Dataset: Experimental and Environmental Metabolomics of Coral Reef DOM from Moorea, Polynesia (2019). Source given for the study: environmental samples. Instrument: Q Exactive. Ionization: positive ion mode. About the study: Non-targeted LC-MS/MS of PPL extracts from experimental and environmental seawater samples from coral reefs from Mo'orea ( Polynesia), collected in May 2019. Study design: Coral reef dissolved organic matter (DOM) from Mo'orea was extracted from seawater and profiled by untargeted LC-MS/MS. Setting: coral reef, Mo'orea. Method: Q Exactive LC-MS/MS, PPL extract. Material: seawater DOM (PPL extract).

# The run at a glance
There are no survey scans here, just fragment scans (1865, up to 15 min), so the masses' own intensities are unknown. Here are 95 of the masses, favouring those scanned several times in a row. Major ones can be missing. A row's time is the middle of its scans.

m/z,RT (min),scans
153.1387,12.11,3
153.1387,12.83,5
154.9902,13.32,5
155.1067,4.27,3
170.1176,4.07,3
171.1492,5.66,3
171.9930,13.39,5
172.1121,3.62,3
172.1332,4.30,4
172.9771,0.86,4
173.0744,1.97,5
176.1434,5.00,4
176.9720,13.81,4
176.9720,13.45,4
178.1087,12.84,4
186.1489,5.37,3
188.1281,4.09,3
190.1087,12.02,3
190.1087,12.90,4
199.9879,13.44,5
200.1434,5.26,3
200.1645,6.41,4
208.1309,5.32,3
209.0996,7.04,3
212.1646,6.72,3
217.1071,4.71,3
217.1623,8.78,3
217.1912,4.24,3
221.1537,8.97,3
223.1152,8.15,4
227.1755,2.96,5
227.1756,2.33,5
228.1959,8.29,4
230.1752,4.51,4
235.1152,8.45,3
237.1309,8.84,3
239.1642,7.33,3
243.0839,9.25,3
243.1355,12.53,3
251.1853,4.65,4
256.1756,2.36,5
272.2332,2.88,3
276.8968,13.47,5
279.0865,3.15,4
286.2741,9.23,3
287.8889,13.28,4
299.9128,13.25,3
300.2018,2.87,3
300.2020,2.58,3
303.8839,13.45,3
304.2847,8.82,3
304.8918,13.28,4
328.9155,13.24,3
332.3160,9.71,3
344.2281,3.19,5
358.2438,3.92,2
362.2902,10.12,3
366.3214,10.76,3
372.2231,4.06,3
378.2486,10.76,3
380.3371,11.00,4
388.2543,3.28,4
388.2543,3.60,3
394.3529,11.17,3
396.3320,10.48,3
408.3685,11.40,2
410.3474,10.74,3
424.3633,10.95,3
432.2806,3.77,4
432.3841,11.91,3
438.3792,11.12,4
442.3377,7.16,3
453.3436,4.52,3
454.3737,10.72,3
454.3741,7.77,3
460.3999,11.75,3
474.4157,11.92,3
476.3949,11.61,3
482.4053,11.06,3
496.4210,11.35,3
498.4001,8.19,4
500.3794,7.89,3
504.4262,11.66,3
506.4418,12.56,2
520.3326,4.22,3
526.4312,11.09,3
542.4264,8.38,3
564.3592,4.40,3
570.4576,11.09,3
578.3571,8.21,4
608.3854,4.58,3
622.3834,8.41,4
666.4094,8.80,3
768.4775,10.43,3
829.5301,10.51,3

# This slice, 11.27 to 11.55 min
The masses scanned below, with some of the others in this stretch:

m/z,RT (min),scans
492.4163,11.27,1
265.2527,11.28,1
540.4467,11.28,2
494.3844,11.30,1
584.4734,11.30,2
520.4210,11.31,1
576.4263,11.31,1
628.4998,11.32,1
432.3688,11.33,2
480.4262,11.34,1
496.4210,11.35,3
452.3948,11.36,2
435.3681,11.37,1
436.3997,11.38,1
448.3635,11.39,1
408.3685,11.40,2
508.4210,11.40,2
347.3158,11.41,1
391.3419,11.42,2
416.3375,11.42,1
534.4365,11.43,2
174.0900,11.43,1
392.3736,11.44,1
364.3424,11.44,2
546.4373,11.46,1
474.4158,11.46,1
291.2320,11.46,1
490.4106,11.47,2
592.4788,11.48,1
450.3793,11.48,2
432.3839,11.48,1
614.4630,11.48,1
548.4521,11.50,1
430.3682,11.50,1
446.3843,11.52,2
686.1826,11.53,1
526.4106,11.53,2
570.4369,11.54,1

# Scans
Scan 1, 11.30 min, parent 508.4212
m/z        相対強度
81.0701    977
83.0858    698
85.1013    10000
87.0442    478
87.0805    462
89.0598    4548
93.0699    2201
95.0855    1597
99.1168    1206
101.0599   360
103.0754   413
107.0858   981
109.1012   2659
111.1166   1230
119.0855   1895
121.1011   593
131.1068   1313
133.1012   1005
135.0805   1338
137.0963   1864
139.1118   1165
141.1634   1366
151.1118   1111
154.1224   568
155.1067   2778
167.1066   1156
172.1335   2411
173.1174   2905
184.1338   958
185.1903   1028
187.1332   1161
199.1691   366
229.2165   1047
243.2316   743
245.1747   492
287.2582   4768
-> The ion is C27H58NO7+. (p = 0.96).
Annotated peaks:
- 81.0701 C6H9+
- 83.0858 C6H11+
- 85.1013 C6H13+
- 87.0442 C4H7O2+
- 87.0805 C5H11O+
- 93.0699 C7H9+
- 95.0855 C7H11+
- 99.1168 C7H15+
- 103.0754 C5H11O2+
- 107.0858 C8H11+
- 109.1012 C8H13+
- 111.1166 C8H15+
- 119.0855 C9H11+
- 121.1011 C9H13+
- 131.1068 C7H15O2+
- 133.1012 C10H13+
- 135.0805 C9H11O+
- 137.0963 C9H13O+
- 139.1118 C9H15O+
- 141.1634 C10H21+
- 151.1118 C10H15O+
- 154.1224 C9H16NO+
- 155.1067 C9H15O2+
- 167.1066 C10H15O2+
- 172.1335 C9H18NO2+
- 173.1174 C9H17O3+
- 184.1338 C10H18NO2+
- 185.1903 C12H25O+
- 187.1332 C10H19O3+
- 229.2165 C14H29O2+
- 243.2316 C15H31O2+
- 245.1747 C13H25O4+
- 287.2582 C17H35O3+

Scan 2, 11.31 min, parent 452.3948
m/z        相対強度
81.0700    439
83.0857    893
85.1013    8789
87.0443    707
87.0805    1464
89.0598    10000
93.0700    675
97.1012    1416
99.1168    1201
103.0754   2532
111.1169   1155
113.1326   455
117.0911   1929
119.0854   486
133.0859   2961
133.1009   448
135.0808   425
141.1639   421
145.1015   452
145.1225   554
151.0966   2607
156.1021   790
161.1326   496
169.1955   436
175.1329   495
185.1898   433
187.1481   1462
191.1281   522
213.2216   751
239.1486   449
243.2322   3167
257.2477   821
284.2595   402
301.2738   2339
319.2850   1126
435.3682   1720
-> Tentatively CCCCCCCCCCCCCCOCCOCCOCCOCCOCCO or a related isomer (C24H50O6, [M+NH4]+). (p = 0.52). Likely class: Organooxygen compounds.
Annotated peaks:
- 81.0700 C6H9+
- 83.0857 C6H11+
- 85.1013 C6H13+
- 87.0443 C4H7O2+
- 87.0805 C5H11O+
- 93.0700 C7H9+
- 97.1012 C7H13+
- 99.1168 C7H15+
- 103.0754 C5H11O2+
- 111.1169 C8H15+
- 113.1326 C8H17+
- 117.0911 C6H13O2+
- 119.0854 C9H11+
- 133.1009 C10H13+
- 135.0808 C9H11O+
- 141.1639 C10H21+
- 145.1015 C11H13+
- 145.1225 C8H17O2+
- 151.0966 C6H15O4+
- 156.1021 C8H14NO2+
- 161.1326 C12H17+
- 169.1955 C12H25+
- 175.1329 C9H19O3+
- 185.1898 C12H25O+
- 187.1481 C14H19+
- 191.1281 C9H19O4+
- 213.2216 C14H29O+
- 239.1486 C10H23O6+
- 243.2322 C15H31O2+
- 319.2850 C18H39O4+
- 435.3682 C24H51O6+ (loss of NH3)

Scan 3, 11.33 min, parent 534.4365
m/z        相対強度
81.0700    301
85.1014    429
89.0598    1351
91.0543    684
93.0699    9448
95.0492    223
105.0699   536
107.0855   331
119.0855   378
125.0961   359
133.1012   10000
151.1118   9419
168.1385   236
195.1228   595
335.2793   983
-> Best ion formula, uncertain: C29H60NO7+. This ion alone may not settle the call. (p = 0.82).
Annotated peaks:
- 85.1014 C6H13+
- 91.0543 C7H7+
- 93.0699 C7H9+
- 105.0699 C8H9+
- 133.1012 C10H13+
- 151.1118 C10H15O+
- 195.1228 C8H19O5+
- 335.2793 C18H39O5+

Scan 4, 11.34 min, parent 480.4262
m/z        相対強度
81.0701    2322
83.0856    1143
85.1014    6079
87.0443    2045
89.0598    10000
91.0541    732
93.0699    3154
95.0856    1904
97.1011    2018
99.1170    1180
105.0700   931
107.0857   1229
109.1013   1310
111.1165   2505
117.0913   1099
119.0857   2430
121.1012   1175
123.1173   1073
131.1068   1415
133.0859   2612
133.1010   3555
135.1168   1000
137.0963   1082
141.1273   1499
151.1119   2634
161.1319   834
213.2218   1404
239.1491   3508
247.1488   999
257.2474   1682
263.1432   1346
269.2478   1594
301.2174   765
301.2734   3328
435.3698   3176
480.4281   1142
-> Likely formula C26H54O6 ([M+NH4]+, ion C26H58NO6+). (p = 0.74).
Annotated peaks:
- 81.0701 C6H9+
- 83.0856 C6H11+
- 85.1014 C6H13+
- 87.0443 C4H7O2+
- 91.0541 C7H7+
- 93.0699 C7H9+
- 95.0856 C7H11+
- 97.1011 C7H13+
- 99.1170 C7H15+
- 105.0700 C8H9+
- 107.0857 C8H11+
- 109.1013 C8H13+
- 111.1165 C8H15+
- 117.0913 C6H13O2+
- 119.0857 C9H11+
- 121.1012 C9H13+
- 123.1173 C9H15+
- 131.1068 C7H15O2+
- 133.1010 C10H13+
- 135.1168 C10H15+
- 137.0963 C9H13O+
- 141.1273 C9H17O+
- 151.1119 C10H15O+
- 161.1319 C12H17+
- 213.2218 C14H29O+
- 239.1491 C10H23O6+
- 257.2474 C16H33O2+
- 480.4281 precursor

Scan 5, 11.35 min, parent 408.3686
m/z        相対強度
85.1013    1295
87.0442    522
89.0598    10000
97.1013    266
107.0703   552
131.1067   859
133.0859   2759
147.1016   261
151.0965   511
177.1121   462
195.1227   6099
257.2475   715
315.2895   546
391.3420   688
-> Tentatively 2-[2-[2-(2-tetradecoxyethoxy)ethoxy]ethoxy]ethanol, CCCCCCCCCCCCCCOCCOCCOCCOCCO or a related isomer (C22H46O5, [M+NH4]+). (p = 0.63). Likely class: Organooxygen compounds.
Annotated peaks:
- 85.1013 C6H13+
- 87.0442 C4H7O2+
- 107.0703 C4H11O3+
- 131.1067 C7H15O2+
- 151.0965 C6H15O4+
- 195.1227 C8H19O5+
- 315.2895 C19H39O3+
- 391.3420 C22H47O5+ (loss of NH3)

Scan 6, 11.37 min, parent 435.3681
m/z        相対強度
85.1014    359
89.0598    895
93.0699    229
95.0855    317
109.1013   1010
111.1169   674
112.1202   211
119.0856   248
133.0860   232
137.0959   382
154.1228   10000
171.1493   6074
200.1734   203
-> Appears at about the same time as scan 2, and the two masses fit one molecule, C24H50O6, as [M+NH4]+ there and [M+H]+ here. The ion is then C24H51O6+.

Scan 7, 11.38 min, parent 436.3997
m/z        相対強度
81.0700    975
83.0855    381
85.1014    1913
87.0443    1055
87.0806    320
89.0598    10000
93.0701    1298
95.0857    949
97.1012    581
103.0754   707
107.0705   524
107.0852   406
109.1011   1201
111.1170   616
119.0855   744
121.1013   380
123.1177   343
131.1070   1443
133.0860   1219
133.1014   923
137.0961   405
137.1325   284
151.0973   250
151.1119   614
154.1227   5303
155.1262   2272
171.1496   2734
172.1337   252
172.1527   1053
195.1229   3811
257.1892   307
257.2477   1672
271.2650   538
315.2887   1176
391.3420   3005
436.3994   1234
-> Best ion formula, uncertain: C24H54NO5+. (p = 0.79).
Annotated peaks:
- 81.0700 C6H9+
- 85.1014 C6H13+
- 87.0443 C4H7O2+
- 93.0701 C7H9+
- 95.0857 C7H11+
- 97.1012 C7H13+
- 103.0754 C5H11O2+
- 107.0705 C4H11O3+
- 107.0852 C8H11+
- 109.1011 C8H13+
- 111.1170 C8H15+
- 119.0855 C9H11+
- 131.1070 C7H15O2+
- 133.1014 C10H13+
- 137.0961 C9H13O+
- 151.1119 C10H15O+
- 154.1227 C9H16NO+
- 195.1229 C8H19O5+
- 391.3420 C22H47O5+ (loss of C2H7N)
- 436.3994 precursor

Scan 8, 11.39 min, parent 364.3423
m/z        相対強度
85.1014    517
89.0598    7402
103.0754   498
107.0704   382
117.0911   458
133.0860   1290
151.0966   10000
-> Tentatively 2-[2-(2-tetradecoxyethoxy)ethoxy]ethanol, CCCCCCCCCCCCCCOCCOCCOCCO or a related isomer (C20H42O4, [M+NH4]+). (p = 0.61). Likely class: Organooxygen compounds.
Annotated peaks:
- 85.1014 C6H13+
- 103.0754 C5H11O2+
- 117.0911 C6H13O2+
- 151.0966 C6H15O4+

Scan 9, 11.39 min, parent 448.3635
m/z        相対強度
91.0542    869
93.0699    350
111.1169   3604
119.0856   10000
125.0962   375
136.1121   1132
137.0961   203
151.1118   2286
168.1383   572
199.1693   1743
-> Best ion formula, uncertain: C24H50NO6+. This scan alone may not settle the call. (p = 0.87).
Annotated peaks:
- 91.0542 C7H7+
- 111.1169 C8H15+
- 119.0856 C9H11+
- 151.1118 C10H15O+
- 168.1383 C10H18NO+
- 199.1693 C12H23O2+

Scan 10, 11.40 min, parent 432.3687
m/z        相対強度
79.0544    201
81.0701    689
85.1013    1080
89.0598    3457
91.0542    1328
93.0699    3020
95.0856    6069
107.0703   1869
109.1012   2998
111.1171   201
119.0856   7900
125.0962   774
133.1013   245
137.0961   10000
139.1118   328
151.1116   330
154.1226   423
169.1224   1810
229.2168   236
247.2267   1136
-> Best ion formula, uncertain: C24H50NO5+. (p = 0.65).
Annotated peaks:
- 81.0701 C6H9+
- 85.1013 C6H13+
- 91.0542 C7H7+
- 93.0699 C7H9+
- 95.0856 C7H11+
- 107.0703 C4H11O3+
- 109.1012 C8H13+
- 119.0856 C9H11+
- 125.0962 C8H13O+
- 137.0961 C9H13O+
- 154.1226 C9H16NO+
- 169.1224 C10H17O2+
- 247.2267 C14H31O3+

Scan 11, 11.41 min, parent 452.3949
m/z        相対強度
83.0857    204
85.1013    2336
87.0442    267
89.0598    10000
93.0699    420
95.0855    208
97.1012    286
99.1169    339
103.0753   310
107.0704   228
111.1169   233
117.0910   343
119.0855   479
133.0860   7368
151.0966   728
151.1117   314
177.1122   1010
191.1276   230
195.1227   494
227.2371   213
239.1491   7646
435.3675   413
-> [M+NH4]+ of C24H50O6; probably CCCCCCCCCCCCCCOCCOCCOCCOCCOCCO or a near isomer. (p = 0.73). Likely class: Organooxygen compounds.
Annotated peaks:
- 85.1013 C6H13+
- 93.0699 C7H9+
- 119.0855 C9H11+
- 151.0966 C6H15O4+
- 195.1227 C8H19O5+
- 239.1491 C10H23O6+
- 435.3675 C24H51O6+ (loss of NH3)

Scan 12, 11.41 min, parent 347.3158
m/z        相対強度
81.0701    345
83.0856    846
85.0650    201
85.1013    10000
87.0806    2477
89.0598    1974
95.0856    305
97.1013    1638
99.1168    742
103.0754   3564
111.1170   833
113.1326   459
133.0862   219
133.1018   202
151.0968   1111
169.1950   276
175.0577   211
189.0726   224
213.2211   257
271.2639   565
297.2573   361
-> Comes out with scan 8, and together they fit one molecule, C20H42O4, as [M+NH4]+ there and [M+H]+ here. So this ion is probably C20H43O4+.
Possible structures for C20H42O4 [M+H]+ (probability):
- 2-[2-(2-tetradecoxyethoxy)ethoxy]ethanol, CCCCCCCCCCCCCCOCCOCCOCCO (16%)
- CCCCCCCCCCCCOCCOCC(C)OCC(C)O (in silico) (5%)
- not listed (79%)
Annotated peaks:
- 83.0856 C6H11+
- 85.1013 C6H13+
- 87.0806 C5H11O+
- 97.1013 C7H13+
- 99.1168 C7H15+
- 103.0754 C5H11O2+
- 111.1170 C8H15+
- 113.1326 C8H17+
- 151.0968 C6H15O4+
- 271.2639 C17H35O2+ (loss of C3H8O2)

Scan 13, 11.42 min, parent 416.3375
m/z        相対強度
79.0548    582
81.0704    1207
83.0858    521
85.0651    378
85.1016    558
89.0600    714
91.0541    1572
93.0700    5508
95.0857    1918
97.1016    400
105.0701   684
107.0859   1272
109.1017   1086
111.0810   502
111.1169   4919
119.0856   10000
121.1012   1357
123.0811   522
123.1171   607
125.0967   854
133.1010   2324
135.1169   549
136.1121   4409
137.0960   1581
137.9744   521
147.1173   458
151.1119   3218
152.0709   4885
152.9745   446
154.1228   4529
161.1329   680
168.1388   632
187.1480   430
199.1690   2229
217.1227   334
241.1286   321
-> The ion is C23H46NO5+. This scan alone may not settle the call. (p = 0.98).
Annotated peaks:
- 79.0548 C6H7+
- 81.0704 C6H9+
- 83.0858 C6H11+
- 85.1016 C6H13+
- 91.0541 C7H7+
- 93.0700 C7H9+
- 95.0857 C7H11+
- 105.0701 C8H9+
- 107.0859 C8H11+
- 109.1017 C8H13+
- 111.0810 C7H11O+
- 111.1169 C8H15+
- 119.0856 C9H11+
- 121.1012 C9H13+
- 123.0811 C8H11O+
- 123.1171 C9H15+
- 125.0967 C8H13O+
- 133.1010 C10H13+
- 135.1169 C10H15+
- 137.0960 C9H13O+
- 147.1173 C11H15+
- 151.1119 C10H15O+
- 152.0709 C8H10NO2+
- 154.1228 C9H16NO+
- 161.1329 C12H17+
- 168.1388 C10H18NO+
- 187.1480 C14H19+
- 199.1690 C12H23O2+

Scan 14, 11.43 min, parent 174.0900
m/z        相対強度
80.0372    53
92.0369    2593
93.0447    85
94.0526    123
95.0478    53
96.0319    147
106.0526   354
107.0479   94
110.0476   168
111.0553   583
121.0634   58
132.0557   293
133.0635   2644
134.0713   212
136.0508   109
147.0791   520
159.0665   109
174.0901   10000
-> Precursor loses HCN to 147.0791. Small ions: 134.0713 C7H8N3+, 132.0557 C7H6N3+.

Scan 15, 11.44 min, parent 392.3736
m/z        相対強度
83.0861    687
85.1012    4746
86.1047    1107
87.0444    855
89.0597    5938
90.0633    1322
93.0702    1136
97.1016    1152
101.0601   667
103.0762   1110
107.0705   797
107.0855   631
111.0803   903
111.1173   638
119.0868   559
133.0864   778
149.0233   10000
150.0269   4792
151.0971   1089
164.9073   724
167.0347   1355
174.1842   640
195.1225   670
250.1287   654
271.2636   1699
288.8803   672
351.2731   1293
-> Best ion formula, uncertain: C22H50NO4+.

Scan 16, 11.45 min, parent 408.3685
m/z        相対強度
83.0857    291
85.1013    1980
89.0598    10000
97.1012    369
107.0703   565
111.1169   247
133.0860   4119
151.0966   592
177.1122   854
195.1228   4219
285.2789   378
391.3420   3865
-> Tentatively 2-[2-[2-(2-tetradecoxyethoxy)ethoxy]ethoxy]ethanol, CCCCCCCCCCCCCCOCCOCCOCCOCCO or a related isomer (C22H46O5, [M+NH4]+). (p = 0.69). Likely class: Organooxygen compounds.
Annotated peaks:
- 85.1013 C6H13+
- 107.0703 C4H11O3+
- 151.0966 C6H15O4+
- 195.1228 C8H19O5+
- 391.3420 C22H47O5+ (loss of NH3)

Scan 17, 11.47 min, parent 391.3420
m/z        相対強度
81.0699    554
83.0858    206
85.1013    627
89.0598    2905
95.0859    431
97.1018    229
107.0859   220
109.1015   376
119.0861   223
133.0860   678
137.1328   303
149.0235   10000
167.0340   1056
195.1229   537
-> Elutes with scan 5, and together they fit one molecule, C22H46O5, as [M+NH4]+ there and [M+H]+ here. The ion is then C22H47O5+.

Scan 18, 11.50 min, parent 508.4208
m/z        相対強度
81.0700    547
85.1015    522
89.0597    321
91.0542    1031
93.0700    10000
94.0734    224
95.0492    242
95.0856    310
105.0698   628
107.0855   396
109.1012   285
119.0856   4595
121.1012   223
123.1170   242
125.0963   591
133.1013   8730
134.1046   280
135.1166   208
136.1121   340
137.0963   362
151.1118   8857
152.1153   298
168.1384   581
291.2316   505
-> Formula candidates: C27H58NO7+ 0.76. Top candidate: [M+NH4]+ of C27H54O7. Assuming C27H58NO7+: assigned product ions: 168.1384 C10H18NO+, 151.1118 C10H15O+, 133.1013 C10H13+, 125.0963 C8H13O+, 119.0856 C9H11+, 105.0698 C8H9+, 93.0700 C7H9+, 91.0542 C7H7+, 85.1015 C6H13+, 81.0700 C6H9+.

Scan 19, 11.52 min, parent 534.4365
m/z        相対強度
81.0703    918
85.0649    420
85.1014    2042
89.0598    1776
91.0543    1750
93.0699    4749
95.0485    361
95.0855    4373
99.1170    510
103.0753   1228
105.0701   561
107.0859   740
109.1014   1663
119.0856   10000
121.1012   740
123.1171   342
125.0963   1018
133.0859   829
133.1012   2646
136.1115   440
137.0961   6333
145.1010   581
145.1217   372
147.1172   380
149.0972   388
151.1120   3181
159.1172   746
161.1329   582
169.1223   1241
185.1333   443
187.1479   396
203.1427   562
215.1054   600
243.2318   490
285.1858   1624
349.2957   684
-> Formula candidates: C29H60NO7+ 0.85. Top candidate: [M+NH4]+ of C29H56O7. Assuming C29H60NO7+: assigned product ions: 349.2957 C19H41O5+, 285.1858 C19H25O2+, 243.2318 C15H31O2+, 203.1427 C14H19O+, 185.1333 C14H17+, 169.1223 C10H17O2+, 161.1329 C12H17+, 159.1172 C12H15+, 151.1120 C10H15O+, 145.1010 C11H13+, 137.0961 C9H13O+, 133.1012 C10H13+, 125.0963 C8H13O+, 121.1012 C9H13+, 119.0856 C9H11+, 109.1014 C8H13+, 107.0859 C8H11+, 105.0701 C8H9+, 103.0753 C5H11O2+, 99.1170 C7H15+, 95.0855 C7H11+, 93.0699 C7H9+, 91.0543 C7H7+, 85.1014 C6H13+, 85.0649 C5H9O+, 81.0703 C6H9+.

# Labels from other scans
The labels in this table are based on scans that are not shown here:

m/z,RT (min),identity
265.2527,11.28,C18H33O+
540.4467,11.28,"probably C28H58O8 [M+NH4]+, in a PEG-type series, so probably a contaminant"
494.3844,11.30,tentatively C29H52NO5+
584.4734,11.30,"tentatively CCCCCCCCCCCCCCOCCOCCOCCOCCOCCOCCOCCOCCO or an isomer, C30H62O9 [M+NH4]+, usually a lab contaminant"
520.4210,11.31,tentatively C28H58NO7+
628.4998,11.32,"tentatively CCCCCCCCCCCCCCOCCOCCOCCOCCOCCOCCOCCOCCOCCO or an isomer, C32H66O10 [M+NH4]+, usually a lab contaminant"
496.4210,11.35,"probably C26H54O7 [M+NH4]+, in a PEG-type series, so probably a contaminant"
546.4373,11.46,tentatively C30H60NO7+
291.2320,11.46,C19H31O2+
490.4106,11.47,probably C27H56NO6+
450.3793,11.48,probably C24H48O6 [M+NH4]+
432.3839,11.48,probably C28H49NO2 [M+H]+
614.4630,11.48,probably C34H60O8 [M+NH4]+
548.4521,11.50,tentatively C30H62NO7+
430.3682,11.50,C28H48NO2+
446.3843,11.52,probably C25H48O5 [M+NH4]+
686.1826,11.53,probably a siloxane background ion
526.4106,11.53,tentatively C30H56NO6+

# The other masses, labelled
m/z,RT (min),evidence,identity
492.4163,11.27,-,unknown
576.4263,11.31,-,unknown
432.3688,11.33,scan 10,tentatively C24H50NO5+
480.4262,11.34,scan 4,probably C26H54O6 [M+NH4]+
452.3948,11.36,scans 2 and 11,"likely CCCCCCCCCCCCCCOCCOCCOCCOCCOCCO or an isomer, C24H50O6 [M+NH4]+, usually a lab contaminant"
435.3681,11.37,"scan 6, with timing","probably [M+H]+ of the molecule that gives 452.3948 (likely CCCCCCCCCCCCCCOCCOCCOCCOCCOCCO or an isomer), usually a lab contaminant"
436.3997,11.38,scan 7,tentatively C24H54NO5+
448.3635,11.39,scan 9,tentatively C24H50NO6+
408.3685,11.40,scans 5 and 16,"tentatively 2-[2-[2-(2-tetradecoxyethoxy)ethoxy]ethoxy]ethanol or an isomer, C22H46O5 [M+NH4]+, usually a lab contaminant"
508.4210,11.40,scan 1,C27H58NO7+
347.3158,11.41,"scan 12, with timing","probably [M+H]+ of the molecule that gives 364.3424 (tentatively 2-[2-(2-tetradecoxyethoxy)ethoxy]ethanol or an isomer), usually a lab contaminant"
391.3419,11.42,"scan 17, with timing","probably [M+H]+ of the molecule that gives 408.3685 (C22H46O5), usually a lab contaminant"
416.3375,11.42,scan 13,probably C23H46NO5+
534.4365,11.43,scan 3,tentatively C29H60NO7+
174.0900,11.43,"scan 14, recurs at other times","unknown (perhaps background, or a peak's tail)"
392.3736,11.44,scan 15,tentatively C22H50NO4+
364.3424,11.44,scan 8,"tentatively 2-[2-(2-tetradecoxyethoxy)ethoxy]ethanol or an isomer, C20H42O4 [M+NH4]+, usually a lab contaminant"
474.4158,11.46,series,"probably a PEG-type polymer or detergent, in a series 44.026 Da apart in neutral mass"
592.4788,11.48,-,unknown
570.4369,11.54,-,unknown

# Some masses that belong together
- At 11.36 min, 2 masses probably come from one molecule, likely CCCCCCCCCCCCCCOCCOCCOCCOCCOCCO or an isomer (C24H50O6), usually a lab contaminant: 452.3948 [M+NH4]+ and 435.3681 [M+H]+.
- At 11.40 min, 2 masses probably come from one molecule, tentatively 2-[2-[2-(2-tetradecoxyethoxy)ethoxy]ethoxy]ethanol or an isomer (C22H46O5), usually a lab contaminant: 408.3685 [M+NH4]+ and 391.3419 [M+H]+.
- At 11.44 min, 2 masses probably come from one molecule, tentatively 2-[2-(2-tetradecoxyethoxy)ethoxy]ethanol or an isomer (C20H42O4), usually a lab contaminant: 364.3424 [M+NH4]+ and 347.3158 [M+H]+.